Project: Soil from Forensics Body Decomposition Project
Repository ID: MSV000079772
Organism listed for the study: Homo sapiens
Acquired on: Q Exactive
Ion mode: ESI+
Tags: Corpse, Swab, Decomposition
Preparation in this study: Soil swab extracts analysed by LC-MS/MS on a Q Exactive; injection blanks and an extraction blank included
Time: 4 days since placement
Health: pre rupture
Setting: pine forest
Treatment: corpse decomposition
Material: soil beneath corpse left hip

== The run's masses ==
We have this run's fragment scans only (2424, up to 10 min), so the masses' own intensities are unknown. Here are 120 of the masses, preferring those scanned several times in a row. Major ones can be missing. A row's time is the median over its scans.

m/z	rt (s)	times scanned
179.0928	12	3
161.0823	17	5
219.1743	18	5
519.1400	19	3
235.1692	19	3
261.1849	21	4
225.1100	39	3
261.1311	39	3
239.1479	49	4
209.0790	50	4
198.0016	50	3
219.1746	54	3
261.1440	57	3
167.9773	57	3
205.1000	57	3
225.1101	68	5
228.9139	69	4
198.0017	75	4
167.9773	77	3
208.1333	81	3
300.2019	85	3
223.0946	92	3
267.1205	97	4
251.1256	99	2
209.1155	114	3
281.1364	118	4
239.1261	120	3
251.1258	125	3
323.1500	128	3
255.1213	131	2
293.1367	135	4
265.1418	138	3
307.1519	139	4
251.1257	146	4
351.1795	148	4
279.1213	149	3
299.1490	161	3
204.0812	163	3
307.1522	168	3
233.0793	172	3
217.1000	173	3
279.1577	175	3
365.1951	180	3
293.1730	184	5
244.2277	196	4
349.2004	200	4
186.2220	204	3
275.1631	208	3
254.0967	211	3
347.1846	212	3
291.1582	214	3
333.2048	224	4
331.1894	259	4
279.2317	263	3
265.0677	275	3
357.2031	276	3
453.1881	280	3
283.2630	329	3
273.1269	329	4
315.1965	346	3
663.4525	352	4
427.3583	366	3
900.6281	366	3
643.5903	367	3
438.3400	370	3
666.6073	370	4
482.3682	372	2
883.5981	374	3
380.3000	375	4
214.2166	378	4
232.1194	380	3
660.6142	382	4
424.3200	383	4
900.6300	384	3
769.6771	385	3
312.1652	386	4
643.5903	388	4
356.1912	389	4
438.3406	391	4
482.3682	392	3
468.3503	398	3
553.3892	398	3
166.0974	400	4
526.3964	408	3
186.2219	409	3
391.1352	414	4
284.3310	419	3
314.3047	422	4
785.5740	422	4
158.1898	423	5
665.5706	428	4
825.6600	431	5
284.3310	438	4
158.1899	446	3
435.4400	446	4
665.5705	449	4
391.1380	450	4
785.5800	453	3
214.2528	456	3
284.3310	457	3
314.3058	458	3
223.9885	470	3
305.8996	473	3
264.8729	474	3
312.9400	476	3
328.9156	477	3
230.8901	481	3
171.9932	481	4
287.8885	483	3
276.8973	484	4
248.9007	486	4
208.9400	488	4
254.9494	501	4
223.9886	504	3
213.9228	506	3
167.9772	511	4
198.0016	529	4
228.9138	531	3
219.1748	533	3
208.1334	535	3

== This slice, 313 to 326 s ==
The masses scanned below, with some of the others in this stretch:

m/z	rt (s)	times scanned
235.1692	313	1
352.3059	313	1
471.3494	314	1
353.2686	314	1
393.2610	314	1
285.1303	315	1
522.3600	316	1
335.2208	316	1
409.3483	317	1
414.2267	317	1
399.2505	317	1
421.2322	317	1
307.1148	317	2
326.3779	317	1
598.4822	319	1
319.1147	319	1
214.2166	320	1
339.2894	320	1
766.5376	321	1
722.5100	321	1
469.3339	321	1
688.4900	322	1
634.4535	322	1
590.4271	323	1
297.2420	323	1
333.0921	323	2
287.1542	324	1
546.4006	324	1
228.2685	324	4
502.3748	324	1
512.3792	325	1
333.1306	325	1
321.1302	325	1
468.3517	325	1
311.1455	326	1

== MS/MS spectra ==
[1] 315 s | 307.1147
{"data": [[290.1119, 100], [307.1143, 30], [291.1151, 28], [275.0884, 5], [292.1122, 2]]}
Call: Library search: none. Formula candidates: C20H19OS+ 0.15.

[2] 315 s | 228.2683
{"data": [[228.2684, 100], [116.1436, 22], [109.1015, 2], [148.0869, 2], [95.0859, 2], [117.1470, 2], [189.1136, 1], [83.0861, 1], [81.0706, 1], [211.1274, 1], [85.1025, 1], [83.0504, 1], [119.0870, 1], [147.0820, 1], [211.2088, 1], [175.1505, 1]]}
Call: Composition C15H34N+; not identified further. Likely class: Organonitrogen compounds.
Peak formulas, by exact mass: 83.0861: C6H11+; 116.1436: C7H18N+ (loss of C8H16); 228.2684: C15H34N+ (precursor)

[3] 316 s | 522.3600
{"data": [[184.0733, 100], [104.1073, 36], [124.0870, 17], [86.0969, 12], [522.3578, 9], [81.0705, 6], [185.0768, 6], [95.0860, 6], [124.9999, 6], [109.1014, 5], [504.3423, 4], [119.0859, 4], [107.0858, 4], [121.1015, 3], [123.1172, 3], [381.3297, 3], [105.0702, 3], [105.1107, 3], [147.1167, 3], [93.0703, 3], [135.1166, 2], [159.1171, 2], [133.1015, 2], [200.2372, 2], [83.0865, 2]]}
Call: C26H52NO7P, [M+H]+: LPC 18:1 or an isomer (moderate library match). Compound class: lysophosphatidylcholine.
Peak formulas, by exact mass: 81.0705: C6H9+; 86.0969: C5H12N+; 104.1073: C5H14NO+; 124.9999: C2H6O4P+; 184.0733: C5H15NO4P+; 504.3423: C26H51NO6P+ (loss of H2O); 522.3578: C26H53NO7P+ (precursor)

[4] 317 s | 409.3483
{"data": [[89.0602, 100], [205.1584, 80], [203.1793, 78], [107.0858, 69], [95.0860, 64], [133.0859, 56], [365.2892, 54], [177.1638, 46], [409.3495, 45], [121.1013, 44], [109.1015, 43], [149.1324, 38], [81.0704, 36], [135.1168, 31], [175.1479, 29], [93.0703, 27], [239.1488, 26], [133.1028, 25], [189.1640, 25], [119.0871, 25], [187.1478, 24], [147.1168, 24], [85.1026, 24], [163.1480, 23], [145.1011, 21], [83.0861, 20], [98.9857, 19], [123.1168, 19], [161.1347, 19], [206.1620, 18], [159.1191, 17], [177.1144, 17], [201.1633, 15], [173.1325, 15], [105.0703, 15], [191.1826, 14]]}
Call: Composition C29H45O+; not identified further.
Structure candidates for C29H44O [M+H]+, most likely first: 24-Norursa-3,12-dien-11-one, CC1=CCCC2(C)C1CCC1(C)C2C(=O)C=C2C3C(C)C(C)CCC3(C)CCC21C, p=16%; CC1(C)CCC2=C(C1)C1=CCC3C4(C)CCC(=O)C(C)(C)C4CCC3(C)C1(C)CC2 (in silico), p=3%; other, p=81%
Peak formulas, by exact mass: 81.0704: C6H9+; 83.0861: C6H11+; 85.1026: C6H13+; 93.0703: C7H9+; 95.0860: C7H11+; 105.0703: C8H9+; 107.0858: C8H11+; 109.1015: C8H13+; 121.1013: C9H13+; 123.1168: C9H15+; 135.1168: C10H15+; 145.1011: C11H13+; 147.1168: C11H15+; 149.1324: C11H17+; 163.1480: C12H19+; 173.1325: C13H17+; 175.1479: C13H19+; 177.1638: C13H21+; 187.1478: C14H19+; 189.1640: C14H21+; 201.1633: C15H21+; 203.1793: C15H23+; 205.1584: C14H21O+; 409.3495: C29H45O+ (precursor)

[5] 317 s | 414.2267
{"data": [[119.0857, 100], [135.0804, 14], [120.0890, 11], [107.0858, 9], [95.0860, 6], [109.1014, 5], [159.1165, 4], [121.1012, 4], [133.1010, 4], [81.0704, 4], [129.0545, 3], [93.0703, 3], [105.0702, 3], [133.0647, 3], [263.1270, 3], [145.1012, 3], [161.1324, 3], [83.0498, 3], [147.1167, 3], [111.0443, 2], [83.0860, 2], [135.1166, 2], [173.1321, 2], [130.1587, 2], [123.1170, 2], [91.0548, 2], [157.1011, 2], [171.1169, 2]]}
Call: Ion C24H32NO5+, likely [M+NH4]+ of C24H28O5; structure open.
Peak formulas, by exact mass: 95.0860: C7H11+; 107.0858: C8H11+; 109.1014: C8H13+; 119.0857: C9H11+; 135.0804: C9H11O+; 159.1165: C12H15+

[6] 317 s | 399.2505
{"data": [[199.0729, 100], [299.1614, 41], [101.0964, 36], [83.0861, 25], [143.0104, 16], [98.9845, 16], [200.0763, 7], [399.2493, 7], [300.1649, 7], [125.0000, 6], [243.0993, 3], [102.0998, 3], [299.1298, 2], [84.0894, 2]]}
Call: Tri(butoxyethyl)phosphate, C18H39O7P, [M+H]+, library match (level 2). SMILES CCCCOCCOP(=O)(OCCOCCCC)OCCOCCCC. Belongs to Organic phosphoric acids and derivatives.
Peak formulas, by exact mass: 83.0861: C6H11+; 98.9845: H4O4P+; 101.0964: C6H13O+ (*CCOCCCC); 125.0000: C2H6O4P+; 143.0104: C2H8O5P+; 199.0729: C6H16O5P+; 243.0993: C8H20O6P+ (loss of C10H20O); 299.1614: C12H28O6P+ (*OP(=O)(OCCOCCCC)OCCOCCCC); 399.2493: C18H40O7P+ (precursor)

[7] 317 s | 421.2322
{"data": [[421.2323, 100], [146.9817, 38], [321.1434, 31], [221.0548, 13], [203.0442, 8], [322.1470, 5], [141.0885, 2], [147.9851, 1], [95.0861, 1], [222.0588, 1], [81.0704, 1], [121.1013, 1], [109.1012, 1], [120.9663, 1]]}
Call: Appears at about the same time as scan 6, and together they fit one molecule, C18H39O7P, as [M+H]+ there and [M+Na]+ here. That would make the ion C18H39NaO7P+.
Peak formulas, by exact mass: 141.0885: C6H14NaO2+; 146.9817: C2H5NaO4P+; 203.0442: C6H13NaO4P+; 221.0548: C6H15NaO5P+; 321.1434: C12H27NaO6P+ (loss of C6H12O); 421.2323: C18H39NaO7P+ (precursor)

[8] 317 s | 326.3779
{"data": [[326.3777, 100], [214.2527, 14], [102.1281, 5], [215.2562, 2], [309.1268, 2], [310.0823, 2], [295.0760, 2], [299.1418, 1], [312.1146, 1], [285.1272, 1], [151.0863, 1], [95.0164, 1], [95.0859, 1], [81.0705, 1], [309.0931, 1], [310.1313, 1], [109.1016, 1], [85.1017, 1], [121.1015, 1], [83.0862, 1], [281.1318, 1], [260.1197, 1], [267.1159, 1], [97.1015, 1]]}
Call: Ion formula probably C22H48N+. The call may need more than this one scan.
Peak formulas, by exact mass: 83.0862: C6H11+; 85.1017: C6H13+; 102.1281: C6H16N+; 214.2527: C14H32N+ (loss of C8H16); 326.3777: C22H48N+ (precursor)

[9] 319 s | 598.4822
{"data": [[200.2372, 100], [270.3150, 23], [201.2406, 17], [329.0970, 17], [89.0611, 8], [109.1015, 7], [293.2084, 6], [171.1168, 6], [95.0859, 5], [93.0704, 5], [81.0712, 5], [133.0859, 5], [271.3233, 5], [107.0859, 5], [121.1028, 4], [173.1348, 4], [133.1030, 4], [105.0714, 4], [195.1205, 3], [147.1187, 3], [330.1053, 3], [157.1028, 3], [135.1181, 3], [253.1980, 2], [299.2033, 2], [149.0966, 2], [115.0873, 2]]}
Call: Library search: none. No formula scored well. Fragments with one fitting formula: 171.1168 C13H15+, 109.1015 C8H13+, 95.0859 C7H11+, 93.0704 C7H9+.

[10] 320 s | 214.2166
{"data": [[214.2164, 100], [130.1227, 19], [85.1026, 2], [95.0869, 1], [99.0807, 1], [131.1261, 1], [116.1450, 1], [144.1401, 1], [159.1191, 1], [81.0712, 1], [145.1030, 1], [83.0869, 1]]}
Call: Ion C13H28NO+, likely [M+H]+ of C13H27NO; structure open.
Peak formulas, by exact mass: 85.1026: C6H13+ (loss of C7H15NO); 95.0869: C7H11+; 99.0807: C6H11O+ (loss of C7H17N); 130.1227: C7H16NO+ (loss of C6H12); 214.2164: C13H28NO+ (precursor)

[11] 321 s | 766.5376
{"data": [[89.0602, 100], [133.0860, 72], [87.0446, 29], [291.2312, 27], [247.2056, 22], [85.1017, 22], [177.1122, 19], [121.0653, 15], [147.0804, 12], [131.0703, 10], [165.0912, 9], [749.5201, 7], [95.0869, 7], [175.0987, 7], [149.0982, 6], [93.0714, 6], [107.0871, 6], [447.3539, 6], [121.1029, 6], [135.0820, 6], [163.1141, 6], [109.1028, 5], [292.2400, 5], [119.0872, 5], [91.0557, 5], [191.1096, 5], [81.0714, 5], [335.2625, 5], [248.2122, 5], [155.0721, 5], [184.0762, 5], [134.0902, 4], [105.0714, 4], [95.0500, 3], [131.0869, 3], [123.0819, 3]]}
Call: [M+NH4]+ of C39H72O13; a weak lead is CCCCCCCCCc1ccc(OCCOCCOCCOCCOCCOCCOCCOCCOCCOCCOCCOCCO)cc1 or something close to it.
Structure candidates for C39H72O13 [M+NH4]+, most likely first: CCCCCCCCCc1ccc(OCCOCCOCCOCCOCCOCCOCCOCCOCCOCCOCCOCCO)cc1, p=33%; CCCCCCC(C)(C)c1ccc(OCCOCCOCCOCCOCCOCCOCCOCCOCCOCCOCCOCCO)cc1, p=4%; other, p=63%
Peak formulas, by exact mass: 85.1017: C6H13+; 87.0446: C4H7O2+; 89.0602: C4H9O2+; 95.0869: C7H11+; 121.0653: C8H9O+; 131.0703: C6H11O3+; 133.0860: C6H13O3+; 147.0804: C10H11O+; 165.0912: C10H13O2+; 177.1122: C8H17O4+; 184.0762: C12H10NO+; 247.2056: C17H27O+; 291.2312: C19H31O2+

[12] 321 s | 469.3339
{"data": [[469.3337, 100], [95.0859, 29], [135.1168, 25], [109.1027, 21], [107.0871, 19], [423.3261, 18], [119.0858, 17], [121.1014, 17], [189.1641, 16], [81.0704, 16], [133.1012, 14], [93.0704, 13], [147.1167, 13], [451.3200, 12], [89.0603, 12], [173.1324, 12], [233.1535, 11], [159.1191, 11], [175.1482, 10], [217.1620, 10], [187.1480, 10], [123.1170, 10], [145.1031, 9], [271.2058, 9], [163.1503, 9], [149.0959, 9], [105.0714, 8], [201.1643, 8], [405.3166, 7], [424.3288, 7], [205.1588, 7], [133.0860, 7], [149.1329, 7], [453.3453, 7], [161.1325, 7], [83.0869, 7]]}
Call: Composition C30H45O4+; not identified further. Likely class: Prenol lipids.
Peak formulas, by exact mass: 81.0704: C6H9+; 83.0869: C6H11+; 93.0704: C7H9+; 95.0859: C7H11+; 119.0858: C9H11+; 121.1014: C9H13+; 123.1170: C9H15+; 133.1012: C10H13+; 135.1168: C10H15+; 147.1167: C11H15+; 149.0959: C10H13O+; 149.1329: C11H17+; 161.1325: C12H17+; 173.1324: C13H17+; 175.1482: C13H19+; 187.1480: C14H19+; 189.1641: C14H21+; 201.1643: C15H21+; 205.1588: C14H21O+; 233.1535: C15H21O2+; 271.2058: C19H27O+ (loss of C11H18O3); 405.3166: C29H41O+ (loss of CH2O2 + H2O); 423.3261: C29H43O2+ (loss of CH2O2); 451.3200: C30H43O3+ (loss of H2O); 469.3337: C30H45O4+ (precursor)

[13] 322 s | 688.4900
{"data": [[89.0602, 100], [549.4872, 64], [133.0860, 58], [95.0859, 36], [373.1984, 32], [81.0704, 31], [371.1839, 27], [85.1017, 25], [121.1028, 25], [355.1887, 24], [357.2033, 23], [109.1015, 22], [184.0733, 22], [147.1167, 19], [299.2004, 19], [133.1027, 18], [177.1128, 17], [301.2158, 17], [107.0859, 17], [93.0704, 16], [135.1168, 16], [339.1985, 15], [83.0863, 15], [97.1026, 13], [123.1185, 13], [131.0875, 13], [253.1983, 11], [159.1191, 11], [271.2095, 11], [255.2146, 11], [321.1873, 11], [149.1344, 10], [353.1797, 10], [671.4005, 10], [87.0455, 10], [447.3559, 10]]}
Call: Ion formula probably C37H71NO8P+.
Peak formulas, by exact mass: 81.0704: C6H9+; 83.0863: C6H11+; 85.1017: C6H13+; 93.0704: C7H9+; 95.0859: C7H11+; 107.0859: C8H11+; 109.1015: C8H13+; 135.1168: C10H15+; 147.1167: C11H15+; 184.0733: C5H15NO4P+; 301.2158: C20H29O2+; 321.1873: C22H25O2+; 357.2033: C15H34O7P+; 549.4872: C35H65O4+ (loss of C2H6NO4P)

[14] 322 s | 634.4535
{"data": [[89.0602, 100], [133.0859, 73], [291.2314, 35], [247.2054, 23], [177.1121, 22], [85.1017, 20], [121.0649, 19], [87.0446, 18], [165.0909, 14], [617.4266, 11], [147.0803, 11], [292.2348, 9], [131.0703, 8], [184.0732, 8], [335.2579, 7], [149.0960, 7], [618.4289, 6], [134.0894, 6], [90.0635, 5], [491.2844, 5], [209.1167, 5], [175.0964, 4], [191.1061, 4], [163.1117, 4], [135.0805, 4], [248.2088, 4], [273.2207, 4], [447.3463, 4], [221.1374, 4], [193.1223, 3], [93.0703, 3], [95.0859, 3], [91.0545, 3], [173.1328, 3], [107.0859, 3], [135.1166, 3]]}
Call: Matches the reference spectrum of Nonoxynol-9. Formula C33H60O10, ion [M+NH4]+, structure CCCCCCCCCc1ccc(OCCOCCOCCOCCOCCOCCOCCOCCOCCO)cc1. (Benzenoids > Phenol ethers).
Peak formulas, by exact mass: 85.1017: C6H13+ (*CCCCCC); 87.0446: C4H7O2+; 89.0602: C4H9O2+ (*CCOCCO); 91.0545: C7H7+ benzyl/tropylium; 93.0703: C7H9+; 121.0649: C8H9O+; 131.0703: C6H11O3+; 133.0859: C6H13O3+ (*CCOCCOCCO); 135.0805: C9H11O+; 147.0803: C10H11O+; 149.0960: C10H13O+; 163.1117: C11H15O+; 165.0909: C10H13O2+; 175.0964: C8H15O4+; 177.1121: C8H17O4+ (*CCOCCOCCOCCO); 191.1061: C12H15O2+; 193.1223: C12H17O2+; 209.1167: C12H17O3+; 221.1374: C10H21O5+ (*CCOCCOCCOCCOCCO); 247.2054: C17H27O+ (*CCOc1ccc(CCCCCCCCC)cc1); 273.2207: C19H29O+; 291.2314: C19H31O2+ (*CCOCCOc1ccc(CCCCCCCCC)cc1); 335.2579: C21H35O3+ (*CCOCCOCCOc1ccc(CCCCCCCCC)cc1); 491.2844: C24H43O10+ (*c1ccc(OCCOCCOCCOCCOCCOCCOCCOCCOCCO)cc1); 617.4266: C33H61O10+ (loss of NH3)

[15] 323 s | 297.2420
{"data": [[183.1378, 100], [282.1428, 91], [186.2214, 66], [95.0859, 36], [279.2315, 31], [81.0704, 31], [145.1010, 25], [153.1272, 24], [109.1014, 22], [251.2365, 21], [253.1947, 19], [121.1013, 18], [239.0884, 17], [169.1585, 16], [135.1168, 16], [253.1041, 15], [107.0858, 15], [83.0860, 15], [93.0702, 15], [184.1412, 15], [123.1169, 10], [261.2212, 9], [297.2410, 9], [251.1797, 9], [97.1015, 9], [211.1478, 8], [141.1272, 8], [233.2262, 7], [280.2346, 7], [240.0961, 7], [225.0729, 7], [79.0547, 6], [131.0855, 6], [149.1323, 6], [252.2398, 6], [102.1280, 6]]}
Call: Composition C18H33O3+; not identified further.
Peak formulas, by exact mass: 79.0547: C6H7+; 81.0704: C6H9+; 83.0860: C6H11+; 93.0702: C7H9+; 95.0859: C7H11+; 97.1015: C7H13+; 107.0858: C8H11+ (loss of C10H22O3); 109.1014: C8H13+ (loss of C10H20O3); 121.1013: C9H13+ (loss of C9H20O3); 123.1169: C9H15+ (loss of C9H18O3); 131.0855: C10H11+; 135.1168: C10H15+ (loss of C8H18O3); 141.1272: C9H17O+ (loss of C9H16O2); 145.1010: C11H13+; 149.1323: C11H17+ (loss of C7H16O3); 153.1272: C10H17O+ (loss of C8H16O2); 169.1585: C11H21O+ (loss of C7H12O2); 183.1378: C11H19O2+ (loss of C7H14O); 233.2262: C17H29+ (loss of CH2O2 + H2O); 251.2365: C17H31O+ (loss of CH2O2); 261.2212: C18H29O+ (loss of 2 H2O); 279.2315: C18H31O2+ (loss of H2O); 297.2410: C18H33O3+ (precursor)

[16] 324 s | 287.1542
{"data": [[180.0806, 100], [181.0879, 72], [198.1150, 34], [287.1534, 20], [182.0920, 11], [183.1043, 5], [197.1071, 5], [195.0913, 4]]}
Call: Ion C20H19N2+, likely [M+H]+ of C20H18N2; structure open.
Peak formulas, by exact mass: 180.0806: C13H10N+ (loss of C7H9N); 181.0879: C13H11N+•; 195.0913: C13H11N2+ (loss of C7H8); 197.1071: C13H13N2+ (loss of C7H6); 198.1150: C13H14N2+•; 287.1534: C20H19N2+ (precursor)

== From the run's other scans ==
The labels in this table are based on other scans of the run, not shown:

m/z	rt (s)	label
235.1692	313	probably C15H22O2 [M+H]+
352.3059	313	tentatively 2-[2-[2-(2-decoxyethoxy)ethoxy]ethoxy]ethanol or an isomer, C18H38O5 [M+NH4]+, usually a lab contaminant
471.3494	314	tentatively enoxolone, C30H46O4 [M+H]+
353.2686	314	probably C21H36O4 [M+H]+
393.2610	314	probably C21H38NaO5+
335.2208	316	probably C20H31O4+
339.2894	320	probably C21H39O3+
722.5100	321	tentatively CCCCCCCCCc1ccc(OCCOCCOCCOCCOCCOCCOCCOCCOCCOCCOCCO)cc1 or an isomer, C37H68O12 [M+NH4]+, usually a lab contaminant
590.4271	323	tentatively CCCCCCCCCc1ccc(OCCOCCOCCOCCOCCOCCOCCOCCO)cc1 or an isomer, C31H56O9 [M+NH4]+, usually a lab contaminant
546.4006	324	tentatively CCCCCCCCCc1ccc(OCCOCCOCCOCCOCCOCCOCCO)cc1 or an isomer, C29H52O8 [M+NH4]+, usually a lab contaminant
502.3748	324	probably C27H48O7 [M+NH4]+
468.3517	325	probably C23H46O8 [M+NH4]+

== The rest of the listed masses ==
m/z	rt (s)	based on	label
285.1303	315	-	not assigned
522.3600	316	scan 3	tentatively LPC 18:1 or an isomer, C26H52NO7P [M+H]+
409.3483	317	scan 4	C29H45O+
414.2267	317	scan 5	probably C24H28O5 [M+NH4]+
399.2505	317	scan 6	putatively Tri(butoxyethyl)phosphate, C18H39O7P [M+H]+, usually a lab contaminant
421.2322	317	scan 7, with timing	probably [M+Na]+ of the molecule that gives 399.2505 (putatively Tri(butoxyethyl)phosphate), usually a lab contaminant
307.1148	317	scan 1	not assigned
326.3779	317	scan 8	tentatively C22H48N+
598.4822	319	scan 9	not assigned
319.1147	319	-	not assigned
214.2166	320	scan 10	probably C13H27NO [M+H]+
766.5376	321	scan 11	tentatively CCCCCCCCCc1ccc(OCCOCCOCCOCCOCCOCCOCCOCCOCCOCCOCCOCCO)cc1 or an isomer, C39H72O13 [M+NH4]+, usually a lab contaminant
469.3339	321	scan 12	C30H45O4+
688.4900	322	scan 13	tentatively C37H71NO8P+
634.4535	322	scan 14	putatively Nonoxynol-9, C33H60O10 [M+NH4]+, usually a lab contaminant
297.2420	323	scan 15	C18H33O3+
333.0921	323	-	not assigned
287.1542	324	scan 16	probably C20H18N2 [M+H]+
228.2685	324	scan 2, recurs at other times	C15H34N+ (perhaps background, or a peak's tail)
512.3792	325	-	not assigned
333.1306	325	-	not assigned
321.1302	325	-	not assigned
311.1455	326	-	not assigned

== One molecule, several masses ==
- At 317 s, 2 masses probably come from one molecule, putatively Tri(butoxyethyl)phosphate (C18H39O7P), usually a lab contaminant: 399.2505 [M+H]+ and 421.2322 [M+Na]+.